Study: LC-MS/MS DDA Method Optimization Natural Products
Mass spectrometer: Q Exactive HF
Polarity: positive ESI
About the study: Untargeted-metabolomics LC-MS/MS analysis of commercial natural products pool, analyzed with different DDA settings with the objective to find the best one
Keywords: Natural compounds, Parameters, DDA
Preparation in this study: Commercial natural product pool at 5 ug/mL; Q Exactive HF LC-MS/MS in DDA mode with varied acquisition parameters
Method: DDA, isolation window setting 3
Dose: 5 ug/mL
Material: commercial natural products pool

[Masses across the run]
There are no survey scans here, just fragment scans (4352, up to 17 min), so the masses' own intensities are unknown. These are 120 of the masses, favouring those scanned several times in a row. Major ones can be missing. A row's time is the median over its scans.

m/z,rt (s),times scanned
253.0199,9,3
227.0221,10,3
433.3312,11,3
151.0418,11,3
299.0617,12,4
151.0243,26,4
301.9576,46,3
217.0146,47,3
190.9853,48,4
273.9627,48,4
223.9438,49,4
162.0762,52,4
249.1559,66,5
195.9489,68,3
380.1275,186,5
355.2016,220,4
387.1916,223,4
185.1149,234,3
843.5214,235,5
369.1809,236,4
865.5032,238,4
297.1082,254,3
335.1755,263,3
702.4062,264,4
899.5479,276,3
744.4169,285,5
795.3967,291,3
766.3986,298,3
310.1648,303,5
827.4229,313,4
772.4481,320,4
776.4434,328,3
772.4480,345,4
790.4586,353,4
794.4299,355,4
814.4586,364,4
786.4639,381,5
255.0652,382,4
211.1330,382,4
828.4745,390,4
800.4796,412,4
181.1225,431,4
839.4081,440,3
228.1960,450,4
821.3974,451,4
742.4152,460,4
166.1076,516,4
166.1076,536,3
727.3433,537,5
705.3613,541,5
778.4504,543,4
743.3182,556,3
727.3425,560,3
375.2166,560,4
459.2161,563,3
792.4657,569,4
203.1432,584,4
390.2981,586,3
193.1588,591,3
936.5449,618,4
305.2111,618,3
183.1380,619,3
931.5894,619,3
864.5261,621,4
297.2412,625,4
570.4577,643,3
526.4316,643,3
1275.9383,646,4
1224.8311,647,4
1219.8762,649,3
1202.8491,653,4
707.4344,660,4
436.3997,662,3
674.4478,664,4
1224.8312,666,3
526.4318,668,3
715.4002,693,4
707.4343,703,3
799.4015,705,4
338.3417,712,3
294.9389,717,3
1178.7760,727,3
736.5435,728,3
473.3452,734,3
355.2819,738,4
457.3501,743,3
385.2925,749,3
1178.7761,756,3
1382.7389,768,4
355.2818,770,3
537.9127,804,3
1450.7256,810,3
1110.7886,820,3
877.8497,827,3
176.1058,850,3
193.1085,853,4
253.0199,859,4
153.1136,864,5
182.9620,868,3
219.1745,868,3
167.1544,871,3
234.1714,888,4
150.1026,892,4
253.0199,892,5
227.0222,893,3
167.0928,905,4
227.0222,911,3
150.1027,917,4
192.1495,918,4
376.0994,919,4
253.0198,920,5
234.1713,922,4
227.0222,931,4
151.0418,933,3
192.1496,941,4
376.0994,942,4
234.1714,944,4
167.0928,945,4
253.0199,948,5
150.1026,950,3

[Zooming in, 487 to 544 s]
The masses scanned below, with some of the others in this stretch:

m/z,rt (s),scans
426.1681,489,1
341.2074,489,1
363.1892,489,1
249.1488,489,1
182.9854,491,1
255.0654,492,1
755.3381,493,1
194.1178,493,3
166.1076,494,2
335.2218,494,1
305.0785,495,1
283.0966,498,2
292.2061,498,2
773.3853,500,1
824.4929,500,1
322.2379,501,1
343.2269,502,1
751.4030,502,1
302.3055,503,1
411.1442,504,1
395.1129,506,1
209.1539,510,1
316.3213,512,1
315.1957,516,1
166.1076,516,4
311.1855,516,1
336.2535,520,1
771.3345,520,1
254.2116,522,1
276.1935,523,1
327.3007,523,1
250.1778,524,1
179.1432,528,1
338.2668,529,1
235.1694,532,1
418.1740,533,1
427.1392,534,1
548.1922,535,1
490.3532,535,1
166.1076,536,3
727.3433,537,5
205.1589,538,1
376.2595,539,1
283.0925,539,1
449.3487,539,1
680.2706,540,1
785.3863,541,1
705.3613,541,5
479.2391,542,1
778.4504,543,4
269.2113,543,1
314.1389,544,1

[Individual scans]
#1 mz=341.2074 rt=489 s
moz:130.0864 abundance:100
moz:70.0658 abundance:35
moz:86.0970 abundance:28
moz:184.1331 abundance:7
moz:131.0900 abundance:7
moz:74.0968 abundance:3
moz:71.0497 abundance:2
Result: Ion C17H29N2O5+, likely [M+H]+ of C17H28N2O5; structure open. Confidence 0.98. Likely class: Carboxylic acids and derivatives.
Assigned peaks:
- 184.1331: C10H18NO2+
- 130.0864: C6H12NO2+
- 86.0970: C5H12N+
- 70.0658: C4H8N+

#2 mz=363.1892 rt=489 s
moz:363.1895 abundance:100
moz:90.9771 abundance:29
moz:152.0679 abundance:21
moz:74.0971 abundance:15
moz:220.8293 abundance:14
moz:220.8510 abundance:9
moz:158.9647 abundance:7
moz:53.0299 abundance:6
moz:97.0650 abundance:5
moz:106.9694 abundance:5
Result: Comes out with scan 1, and together they fit one molecule, C17H28N2O5, as [M+H]+ there and [M+Na]+ here. So this ion is probably C17H28N2NaO5+.

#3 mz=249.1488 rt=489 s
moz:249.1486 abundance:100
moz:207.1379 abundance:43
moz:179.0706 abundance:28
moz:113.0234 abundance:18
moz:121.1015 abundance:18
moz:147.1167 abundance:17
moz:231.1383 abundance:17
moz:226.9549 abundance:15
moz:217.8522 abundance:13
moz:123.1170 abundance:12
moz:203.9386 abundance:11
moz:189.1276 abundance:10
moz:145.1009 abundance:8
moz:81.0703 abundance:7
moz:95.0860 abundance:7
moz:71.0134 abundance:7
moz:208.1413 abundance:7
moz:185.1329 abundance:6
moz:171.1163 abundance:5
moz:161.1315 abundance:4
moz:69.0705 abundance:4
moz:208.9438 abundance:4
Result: Composition C15H21O3+; not identified further. Confidence 1.00.
Assigned peaks:
- 249.1486: C15H21O3+ (precursor)
- 231.1383: C15H19O2+ loss of H2O
- 207.1379: C13H19O2+ loss of C2H2O
- 189.1276: C13H17O+ loss of C2H4O2
- 185.1329: C14H17+ loss of CH2O2 + H2O
- 179.0706: C10H11O3+ loss of C5H10
- 171.1163: C13H15+ loss of C2H6O3
- 147.1167: C11H15+
- 145.1009: C11H13+
- 123.1170: C9H15+
- 121.1015: C9H13+
- 113.0234: C5H5O3+
- 95.0860: C7H11+
- 81.0703: C6H9+
- 71.0134: C3H3O2+
- 69.0705: C5H9+

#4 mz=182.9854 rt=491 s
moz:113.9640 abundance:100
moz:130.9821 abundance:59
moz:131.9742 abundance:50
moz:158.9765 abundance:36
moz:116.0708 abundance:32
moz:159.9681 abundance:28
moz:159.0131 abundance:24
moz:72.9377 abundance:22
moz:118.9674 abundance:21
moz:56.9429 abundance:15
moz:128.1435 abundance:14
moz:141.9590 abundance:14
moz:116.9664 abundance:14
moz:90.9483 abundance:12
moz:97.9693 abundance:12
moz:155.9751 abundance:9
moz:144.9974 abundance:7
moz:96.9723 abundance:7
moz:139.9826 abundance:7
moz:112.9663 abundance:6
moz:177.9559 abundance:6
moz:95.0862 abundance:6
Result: Reads as inorganic or metal-containing ion. Confidence 0.65.

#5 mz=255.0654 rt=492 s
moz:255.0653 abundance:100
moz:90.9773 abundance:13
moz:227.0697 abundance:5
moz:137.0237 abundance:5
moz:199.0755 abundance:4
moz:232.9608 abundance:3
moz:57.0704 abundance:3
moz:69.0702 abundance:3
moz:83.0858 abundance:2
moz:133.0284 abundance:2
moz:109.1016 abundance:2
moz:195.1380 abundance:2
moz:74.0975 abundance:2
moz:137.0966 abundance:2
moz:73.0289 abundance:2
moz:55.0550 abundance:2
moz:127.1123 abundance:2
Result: Composition C15H11O4+; not identified further. This scan alone may not settle the call.

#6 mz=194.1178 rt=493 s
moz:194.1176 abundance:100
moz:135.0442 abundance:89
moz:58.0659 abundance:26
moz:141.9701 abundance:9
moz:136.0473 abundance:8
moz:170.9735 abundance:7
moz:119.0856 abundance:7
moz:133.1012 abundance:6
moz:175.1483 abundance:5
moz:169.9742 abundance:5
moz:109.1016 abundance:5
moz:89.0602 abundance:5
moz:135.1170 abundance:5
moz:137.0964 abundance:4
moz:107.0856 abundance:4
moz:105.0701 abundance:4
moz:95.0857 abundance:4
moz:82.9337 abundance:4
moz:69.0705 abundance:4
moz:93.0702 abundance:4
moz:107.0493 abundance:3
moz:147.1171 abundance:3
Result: Composition C11H16NO2+; not identified further. Confidence 1.00.
Assigned peaks:
- 194.1176: C11H16NO2+ (precursor)
- 137.0964: C9H13O+ loss of C2H3NO
- 135.1170: C10H15+ loss of CHNO2
- 135.0442: C8H7O2+ loss of C3H9N
- 133.1012: C10H13+ loss of CH3NO2
- 119.0856: C9H11+ loss of C2H5NO2
- 109.1016: C8H13+ loss of C3H3NO2
- 107.0856: C8H11+ loss of C3H5NO2
- 105.0701: C8H9+ loss of C3H7NO2
- 95.0857: C7H11+ loss of C4H5NO2
- 93.0702: C7H9+
- 69.0705: C5H9+
- 58.0659: C3H8N+

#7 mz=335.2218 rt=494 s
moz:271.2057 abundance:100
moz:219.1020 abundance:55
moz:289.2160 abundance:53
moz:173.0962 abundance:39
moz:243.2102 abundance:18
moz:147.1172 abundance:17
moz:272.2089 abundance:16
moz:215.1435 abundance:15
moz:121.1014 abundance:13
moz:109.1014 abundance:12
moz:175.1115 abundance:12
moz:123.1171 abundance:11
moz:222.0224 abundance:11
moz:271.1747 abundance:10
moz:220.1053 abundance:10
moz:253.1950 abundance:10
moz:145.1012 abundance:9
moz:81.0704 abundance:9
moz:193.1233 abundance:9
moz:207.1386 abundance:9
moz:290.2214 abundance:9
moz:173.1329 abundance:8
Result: Ion C20H31O4+, likely [M+H]+ of C20H30O4; structure open. Confidence 0.85.
Assigned peaks:
- 289.2160: C19H29O2+ loss of CH2O2
- 271.2057: C19H27O+ loss of CH2O2 + H2O
- 253.1950: C19H25+
- 243.2102: C18H27+ loss of C2H4O4
- 219.1020: C13H15O3+
- 215.1435: C15H19O+
- 207.1386: C13H19O2+
- 193.1233: C12H17O2+
- 175.1115: C12H15O+
- 173.1329: C13H17+
- 173.0962: C12H13O+
- 147.1172: C11H15+
- 145.1012: C11H13+
- 123.1171: C9H15+
- 121.1014: C9H13+
- 109.1014: C8H13+
- 81.0704: C6H9+

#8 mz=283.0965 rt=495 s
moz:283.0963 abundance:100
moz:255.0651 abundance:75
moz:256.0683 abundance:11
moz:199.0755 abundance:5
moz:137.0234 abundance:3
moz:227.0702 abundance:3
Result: Composition C17H15O4+; not identified further. Confidence 1.00.
Assigned peaks:
- 283.0963: C17H15O4+ (precursor)
- 255.0651: C15H11O4+ loss of C2H4
- 199.0755: C13H11O2+ loss of C4H4O2

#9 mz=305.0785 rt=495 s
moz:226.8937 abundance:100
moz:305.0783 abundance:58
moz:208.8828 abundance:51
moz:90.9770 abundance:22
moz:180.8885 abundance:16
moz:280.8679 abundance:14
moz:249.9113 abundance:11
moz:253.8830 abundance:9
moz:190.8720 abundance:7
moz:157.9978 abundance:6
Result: Composition C17H14NaO4+; not identified further. This ion alone may not settle the call. Some main peaks are unassigned, so the spectrum may be mixed.

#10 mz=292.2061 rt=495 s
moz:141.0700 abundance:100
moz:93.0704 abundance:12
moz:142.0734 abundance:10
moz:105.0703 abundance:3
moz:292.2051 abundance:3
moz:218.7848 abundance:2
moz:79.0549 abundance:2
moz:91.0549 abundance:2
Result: Composition C21H26N+; not identified further. Confidence 1.00. Likely class: Naphthalenes.
Assigned peaks:
- 292.2051: C21H26N+ (precursor)
- 141.0700: C11H9+
- 93.0704: C7H9+

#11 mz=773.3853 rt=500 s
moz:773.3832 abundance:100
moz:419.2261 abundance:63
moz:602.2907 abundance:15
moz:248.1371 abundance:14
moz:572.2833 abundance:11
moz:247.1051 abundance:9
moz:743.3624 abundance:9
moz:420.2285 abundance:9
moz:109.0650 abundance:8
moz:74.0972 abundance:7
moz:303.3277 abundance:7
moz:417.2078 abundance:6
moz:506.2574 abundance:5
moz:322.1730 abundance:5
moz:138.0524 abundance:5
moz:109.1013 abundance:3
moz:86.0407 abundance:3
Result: Small ions: 109.1013 C8H13+, 109.0650 C7H9O+.

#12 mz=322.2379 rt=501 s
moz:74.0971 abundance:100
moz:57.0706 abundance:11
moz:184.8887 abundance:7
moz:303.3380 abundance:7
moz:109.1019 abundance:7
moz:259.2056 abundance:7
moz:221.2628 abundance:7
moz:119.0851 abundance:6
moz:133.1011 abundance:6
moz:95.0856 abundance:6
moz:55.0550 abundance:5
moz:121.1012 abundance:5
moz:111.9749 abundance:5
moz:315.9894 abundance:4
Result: Ion C19H32NO3+, likely [M+H]+ of C19H31NO3; structure open. Confidence 0.71.
Assigned peaks:
- 259.2056: C18H27O+ loss of CH5NO2
- 133.1011: C10H13+
- 121.1012: C9H13+
- 119.0851: C9H11+
- 109.1019: C8H13+
- 95.0856: C7H11+
- 74.0971: C4H12N+
- 57.0706: C4H9+
- 55.0550: C4H7+
Ranked candidates for C19H32NO3 [M]+:
- CC[N+](C)(C)CC1C(=O)OC23C(CCC4(C)OC42)C(C)CCC13: 0.16
- something else: 0.84

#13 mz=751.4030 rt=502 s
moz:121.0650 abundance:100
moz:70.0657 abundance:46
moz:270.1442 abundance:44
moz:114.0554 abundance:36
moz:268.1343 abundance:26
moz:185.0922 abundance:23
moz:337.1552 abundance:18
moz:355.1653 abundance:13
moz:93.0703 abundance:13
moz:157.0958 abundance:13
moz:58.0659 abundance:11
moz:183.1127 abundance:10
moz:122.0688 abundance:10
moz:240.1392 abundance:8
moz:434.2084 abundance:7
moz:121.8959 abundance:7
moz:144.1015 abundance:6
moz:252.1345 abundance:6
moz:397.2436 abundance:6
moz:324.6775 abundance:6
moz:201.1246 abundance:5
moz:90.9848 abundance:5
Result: Small ions: 121.0650 C8H9O+, 114.0554 C5H8NO2+, 93.0703 C7H9+, 70.0657 C4H8N+.

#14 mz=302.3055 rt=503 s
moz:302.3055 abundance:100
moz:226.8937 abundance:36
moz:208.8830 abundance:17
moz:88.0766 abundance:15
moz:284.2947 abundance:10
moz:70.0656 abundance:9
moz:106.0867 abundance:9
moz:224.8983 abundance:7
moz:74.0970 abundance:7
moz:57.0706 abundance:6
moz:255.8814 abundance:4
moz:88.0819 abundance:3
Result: Composition C18H40NO2+; not identified further.

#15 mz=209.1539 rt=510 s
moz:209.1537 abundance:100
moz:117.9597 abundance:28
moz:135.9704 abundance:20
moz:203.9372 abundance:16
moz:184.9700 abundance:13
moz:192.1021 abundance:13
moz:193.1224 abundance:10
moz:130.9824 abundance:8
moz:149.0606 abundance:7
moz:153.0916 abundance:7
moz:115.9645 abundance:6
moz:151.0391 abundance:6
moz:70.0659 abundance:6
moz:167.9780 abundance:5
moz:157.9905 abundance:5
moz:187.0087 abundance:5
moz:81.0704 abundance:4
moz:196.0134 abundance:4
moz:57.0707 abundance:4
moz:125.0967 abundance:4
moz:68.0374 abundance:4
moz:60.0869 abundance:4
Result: Neutral losses: C4H8 to 153.0916. Small ions: 153.0916 C9H13O2+, 125.0967 C8H13O+, 81.0704 C6H9+.

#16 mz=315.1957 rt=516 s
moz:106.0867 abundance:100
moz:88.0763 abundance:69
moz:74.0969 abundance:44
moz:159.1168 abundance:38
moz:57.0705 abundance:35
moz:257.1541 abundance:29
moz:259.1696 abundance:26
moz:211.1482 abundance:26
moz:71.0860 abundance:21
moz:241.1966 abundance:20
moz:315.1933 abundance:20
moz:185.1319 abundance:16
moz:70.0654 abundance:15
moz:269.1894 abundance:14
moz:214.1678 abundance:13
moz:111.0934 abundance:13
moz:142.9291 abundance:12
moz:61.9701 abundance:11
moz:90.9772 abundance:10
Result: Neutral losses: C2H2O3 to 241.1966. Small ions: 159.1168 C12H15+, 106.0867 C4H12NO2+, 88.0763 C4H10NO+, 74.0969 C4H12N+, 71.0860 C5H11+, 70.0654 C4H8N+.

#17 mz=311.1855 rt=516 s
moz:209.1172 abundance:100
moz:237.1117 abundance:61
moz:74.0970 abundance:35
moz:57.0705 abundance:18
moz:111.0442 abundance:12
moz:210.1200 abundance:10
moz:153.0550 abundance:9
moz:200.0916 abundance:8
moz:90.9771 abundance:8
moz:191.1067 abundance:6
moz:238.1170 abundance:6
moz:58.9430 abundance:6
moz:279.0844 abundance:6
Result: Ion C17H27O5+, likely [M+H]+ of C17H26O5; structure open. This scan alone may not settle the call. Confidence 0.83.
Assigned peaks:
- 237.1117: C13H17O4+ loss of C4H10O
- 209.1172: C12H17O3+
- 191.1067: C12H15O2+
- 153.0550: C8H9O3+
- 111.0442: C6H7O2+
- 57.0705: C4H9+

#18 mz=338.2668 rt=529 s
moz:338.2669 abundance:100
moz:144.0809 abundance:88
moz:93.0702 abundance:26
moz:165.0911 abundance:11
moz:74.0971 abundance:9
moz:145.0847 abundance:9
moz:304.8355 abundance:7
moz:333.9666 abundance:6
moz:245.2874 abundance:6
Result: Small ions: 93.0702 C7H9+.

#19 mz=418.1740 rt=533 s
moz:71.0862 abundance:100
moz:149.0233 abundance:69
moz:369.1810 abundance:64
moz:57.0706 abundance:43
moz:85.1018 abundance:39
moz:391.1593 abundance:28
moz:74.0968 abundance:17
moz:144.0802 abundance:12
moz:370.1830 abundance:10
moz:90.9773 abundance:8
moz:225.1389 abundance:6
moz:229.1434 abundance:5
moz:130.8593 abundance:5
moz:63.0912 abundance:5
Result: Ion C22H25N3NaO4+, likely [M+Na]+ of C22H25N3O4; structure open. This scan alone may not settle the call. Confidence 0.90.
Assigned peaks:
- 369.1810: C21H25N2O4+ loss of CNNa
- 229.1434: C12H21O4+
- 225.1389: C15H17N2+
- 149.0233: C8H5O3+
- 144.0802: C10H10N+
- 85.1018: C6H13+
- 74.0968: C4H12N+
- 71.0862: C5H11+
- 57.0706: C4H9+

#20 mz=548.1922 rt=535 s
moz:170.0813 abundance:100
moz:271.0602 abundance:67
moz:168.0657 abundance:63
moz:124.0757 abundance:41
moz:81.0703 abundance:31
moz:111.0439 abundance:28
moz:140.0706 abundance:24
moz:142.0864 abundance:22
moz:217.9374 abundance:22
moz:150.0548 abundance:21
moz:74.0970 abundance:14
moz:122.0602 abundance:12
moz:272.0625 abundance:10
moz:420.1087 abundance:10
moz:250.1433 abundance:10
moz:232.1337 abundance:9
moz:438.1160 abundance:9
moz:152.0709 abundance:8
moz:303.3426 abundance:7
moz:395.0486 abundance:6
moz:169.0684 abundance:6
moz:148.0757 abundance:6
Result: Formula candidates: C30H30NO9+, score 0.68. If right, neutral C30H29NO9, [M+H]+. Assuming C30H30NO9+: fragment formulas: 420.1087 C23H18NO7+, 271.0602 C15H11O5+, 250.1433 C14H20NO3+, 232.1337 C14H18NO2+, 170.0813 C8H12NO3+, 168.0657 C8H10NO3+, 152.0709 C8H10NO2+, 150.0548 C8H8NO2+, 148.0757 C9H10NO+, 142.0864 C7H12NO2+, 140.0706 C7H10NO2+, 124.0757 C7H10NO+, 122.0602 C7H8NO+, 111.0439 C6H7O2+, 81.0703 C6H9+, 74.0970 C4H12N+.

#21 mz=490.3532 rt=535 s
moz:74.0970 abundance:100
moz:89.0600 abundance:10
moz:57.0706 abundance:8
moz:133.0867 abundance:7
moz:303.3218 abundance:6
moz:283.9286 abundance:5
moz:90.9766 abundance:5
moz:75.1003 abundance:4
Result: Formula candidates: C29H48NO5+, score 0.52. Assuming C29H48NO5+: fragment formulas: 74.0970 C4H12N+, 57.0706 C4H9+.

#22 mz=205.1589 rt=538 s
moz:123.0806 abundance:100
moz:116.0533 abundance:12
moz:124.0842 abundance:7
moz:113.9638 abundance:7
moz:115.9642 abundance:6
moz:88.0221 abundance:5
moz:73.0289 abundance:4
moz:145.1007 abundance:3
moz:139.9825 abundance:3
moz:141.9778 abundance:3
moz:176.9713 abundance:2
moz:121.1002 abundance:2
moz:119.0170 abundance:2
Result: Best ion formula, uncertain: C14H21O+. This spectrum alone may not be enough to confirm it. Confidence 0.84.
Assigned peaks:
- 123.0806: C8H11O+ loss of C6H10

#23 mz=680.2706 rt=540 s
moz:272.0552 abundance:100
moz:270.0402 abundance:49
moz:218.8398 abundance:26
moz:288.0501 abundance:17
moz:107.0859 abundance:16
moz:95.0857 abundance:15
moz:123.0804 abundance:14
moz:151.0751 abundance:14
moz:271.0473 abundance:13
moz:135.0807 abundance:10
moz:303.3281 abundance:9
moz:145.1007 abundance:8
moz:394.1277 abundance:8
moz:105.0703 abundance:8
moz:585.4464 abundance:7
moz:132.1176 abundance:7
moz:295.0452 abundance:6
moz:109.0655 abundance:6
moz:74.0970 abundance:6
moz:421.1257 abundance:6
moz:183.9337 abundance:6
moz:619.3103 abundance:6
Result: Ion C36H42NO12+, likely [M+H]+ of C36H41NO12; structure open. Confidence 0.77. Likely class: Naphthofurans.
Assigned peaks:
- 295.0452: C13H11O8+
- 288.0501: C14H10NO6+
- 272.0552: C14H10NO5+
- 271.0473: C14H9NO5+•
- 270.0402: C14H8NO5+
- 151.0751: C9H11O2+
- 145.1007: C11H13+
- 135.0807: C9H11O+
- 123.0804: C8H11O+
- 109.0655: C7H9O+
- 107.0859: C8H11+
- 105.0703: C8H9+
- 95.0857: C7H11+
- 74.0970: C4H12N+
Ranked candidates for C36H41NO12 [M+H]+:
- CC(=O)OC(C(C)C=CC=O)C(C)C(=O)C(C)C(O)C(C)C=CC=C(C)C(=O)NC1=CC(=O)c2c(c(O)c(C)c3c2C(=O)C(C)(O)O3)C1=O: 0.14
- CC(=O)OC1C(C)C(=O)C(C)C(O)C(C)C=CC=C(C)C(=O)NC2=CC(=O)c3c(c(O)c(C)c4c3C(=O)C(C)(OC=CC(O)C1C)O4)C2=O (in silico): 0.06
- COC1C=COC2(C)Oc3c(C)c(O)c4c(c3C2=O)C(=O)C=C(NC(=O)C(C)=CC=CC(C)C2OC(C(O)C2C)C(OC(C)=O)C1C)C4=O: 0.03
- something else: 0.77

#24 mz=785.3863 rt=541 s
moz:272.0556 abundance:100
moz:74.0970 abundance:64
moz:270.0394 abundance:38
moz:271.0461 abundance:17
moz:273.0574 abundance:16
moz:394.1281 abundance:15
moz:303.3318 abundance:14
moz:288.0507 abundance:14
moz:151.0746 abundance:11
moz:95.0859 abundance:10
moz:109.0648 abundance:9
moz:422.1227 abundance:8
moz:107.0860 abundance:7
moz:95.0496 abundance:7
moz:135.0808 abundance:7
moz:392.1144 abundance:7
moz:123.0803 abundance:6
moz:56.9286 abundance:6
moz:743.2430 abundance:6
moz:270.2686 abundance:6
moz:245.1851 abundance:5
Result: Small ions: 135.0808 C9H11O+, 123.0803 C8H11O+, 109.0648 C7H9O+, 107.0860 C8H11+, 95.0859 C7H11+, 95.0496 C6H7O+, 74.0970 C4H12N+.

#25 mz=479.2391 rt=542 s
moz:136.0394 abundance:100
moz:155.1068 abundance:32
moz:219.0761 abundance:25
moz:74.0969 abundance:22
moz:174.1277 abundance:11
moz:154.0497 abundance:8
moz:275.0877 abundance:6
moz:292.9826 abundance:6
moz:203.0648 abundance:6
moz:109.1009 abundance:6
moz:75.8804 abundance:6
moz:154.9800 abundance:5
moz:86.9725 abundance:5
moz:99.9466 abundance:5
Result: Small ions: 174.1277 C12H16N+, 155.1068 C9H15O2+, 154.0497 C7H8NO3+, 109.1009 C8H13+, 74.0969 C4H12N+.

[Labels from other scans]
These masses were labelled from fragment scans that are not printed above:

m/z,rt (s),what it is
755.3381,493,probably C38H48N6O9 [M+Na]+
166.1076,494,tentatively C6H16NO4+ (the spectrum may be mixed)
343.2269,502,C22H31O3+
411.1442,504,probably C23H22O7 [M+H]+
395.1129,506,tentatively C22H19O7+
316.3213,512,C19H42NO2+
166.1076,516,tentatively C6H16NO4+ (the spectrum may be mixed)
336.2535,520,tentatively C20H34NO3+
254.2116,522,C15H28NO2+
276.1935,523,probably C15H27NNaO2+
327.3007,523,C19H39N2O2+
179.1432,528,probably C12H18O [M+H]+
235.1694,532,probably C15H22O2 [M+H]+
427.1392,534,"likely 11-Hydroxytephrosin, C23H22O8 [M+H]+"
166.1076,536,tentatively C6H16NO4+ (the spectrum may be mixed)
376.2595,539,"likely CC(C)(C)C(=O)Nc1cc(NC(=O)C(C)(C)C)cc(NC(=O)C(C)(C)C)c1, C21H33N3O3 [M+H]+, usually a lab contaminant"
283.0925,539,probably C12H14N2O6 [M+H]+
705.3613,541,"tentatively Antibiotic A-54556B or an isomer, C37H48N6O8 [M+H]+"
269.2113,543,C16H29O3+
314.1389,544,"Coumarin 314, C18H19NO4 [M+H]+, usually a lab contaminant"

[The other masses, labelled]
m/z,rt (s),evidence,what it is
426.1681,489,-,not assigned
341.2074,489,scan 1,probably C17H28N2O5 [M+H]+
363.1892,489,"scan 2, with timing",probably [M+Na]+ of the molecule that gives 341.2074 (C17H28N2O5)
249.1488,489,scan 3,C15H21O3+
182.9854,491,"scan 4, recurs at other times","probably an inorganic or metal-containing ion (perhaps background, or a peak's tail)"
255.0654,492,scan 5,probably C15H11O4+
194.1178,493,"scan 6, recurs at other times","C11H16NO2+ (perhaps background, or a peak's tail)"
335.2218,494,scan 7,probably C20H30O4 [M+H]+
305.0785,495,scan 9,probably C17H14NaO4+ (the spectrum may be mixed)
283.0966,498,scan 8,C17H15O4+
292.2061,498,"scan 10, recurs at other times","C21H26N+ (perhaps background, or a peak's tail)"
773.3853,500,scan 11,not assigned
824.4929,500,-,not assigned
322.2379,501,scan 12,probably C19H31NO3 [M+H]+
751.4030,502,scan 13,not assigned
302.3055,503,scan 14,probably C18H40NO2+
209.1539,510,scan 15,not assigned
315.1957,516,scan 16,not assigned
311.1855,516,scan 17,probably C17H26O5 [M+H]+
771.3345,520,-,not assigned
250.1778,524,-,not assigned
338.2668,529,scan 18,not assigned
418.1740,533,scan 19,probably C22H25N3O4 [M+Na]+
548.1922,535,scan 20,not assigned
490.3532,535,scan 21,not assigned
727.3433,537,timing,probably [M+Na]+ of the molecule that gives 705.3613 (tentatively Antibiotic A-54556B or an isomer)
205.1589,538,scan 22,tentatively C14H21O+
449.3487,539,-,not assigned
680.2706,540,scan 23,probably C36H41NO12 [M+H]+
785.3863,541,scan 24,not assigned
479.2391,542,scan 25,not assigned
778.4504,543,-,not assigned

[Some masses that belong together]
- At 489 s, 2 masses probably come from one molecule, C17H28N2O5: 341.2074 [M+H]+ and 363.1892 [M+Na]+.
- At 541 s, 2 masses probably come from one molecule, tentatively Antibiotic A-54556B or an isomer (C37H48N6O8): 705.3613 [M+H]+ and 727.3433 [M+Na]+.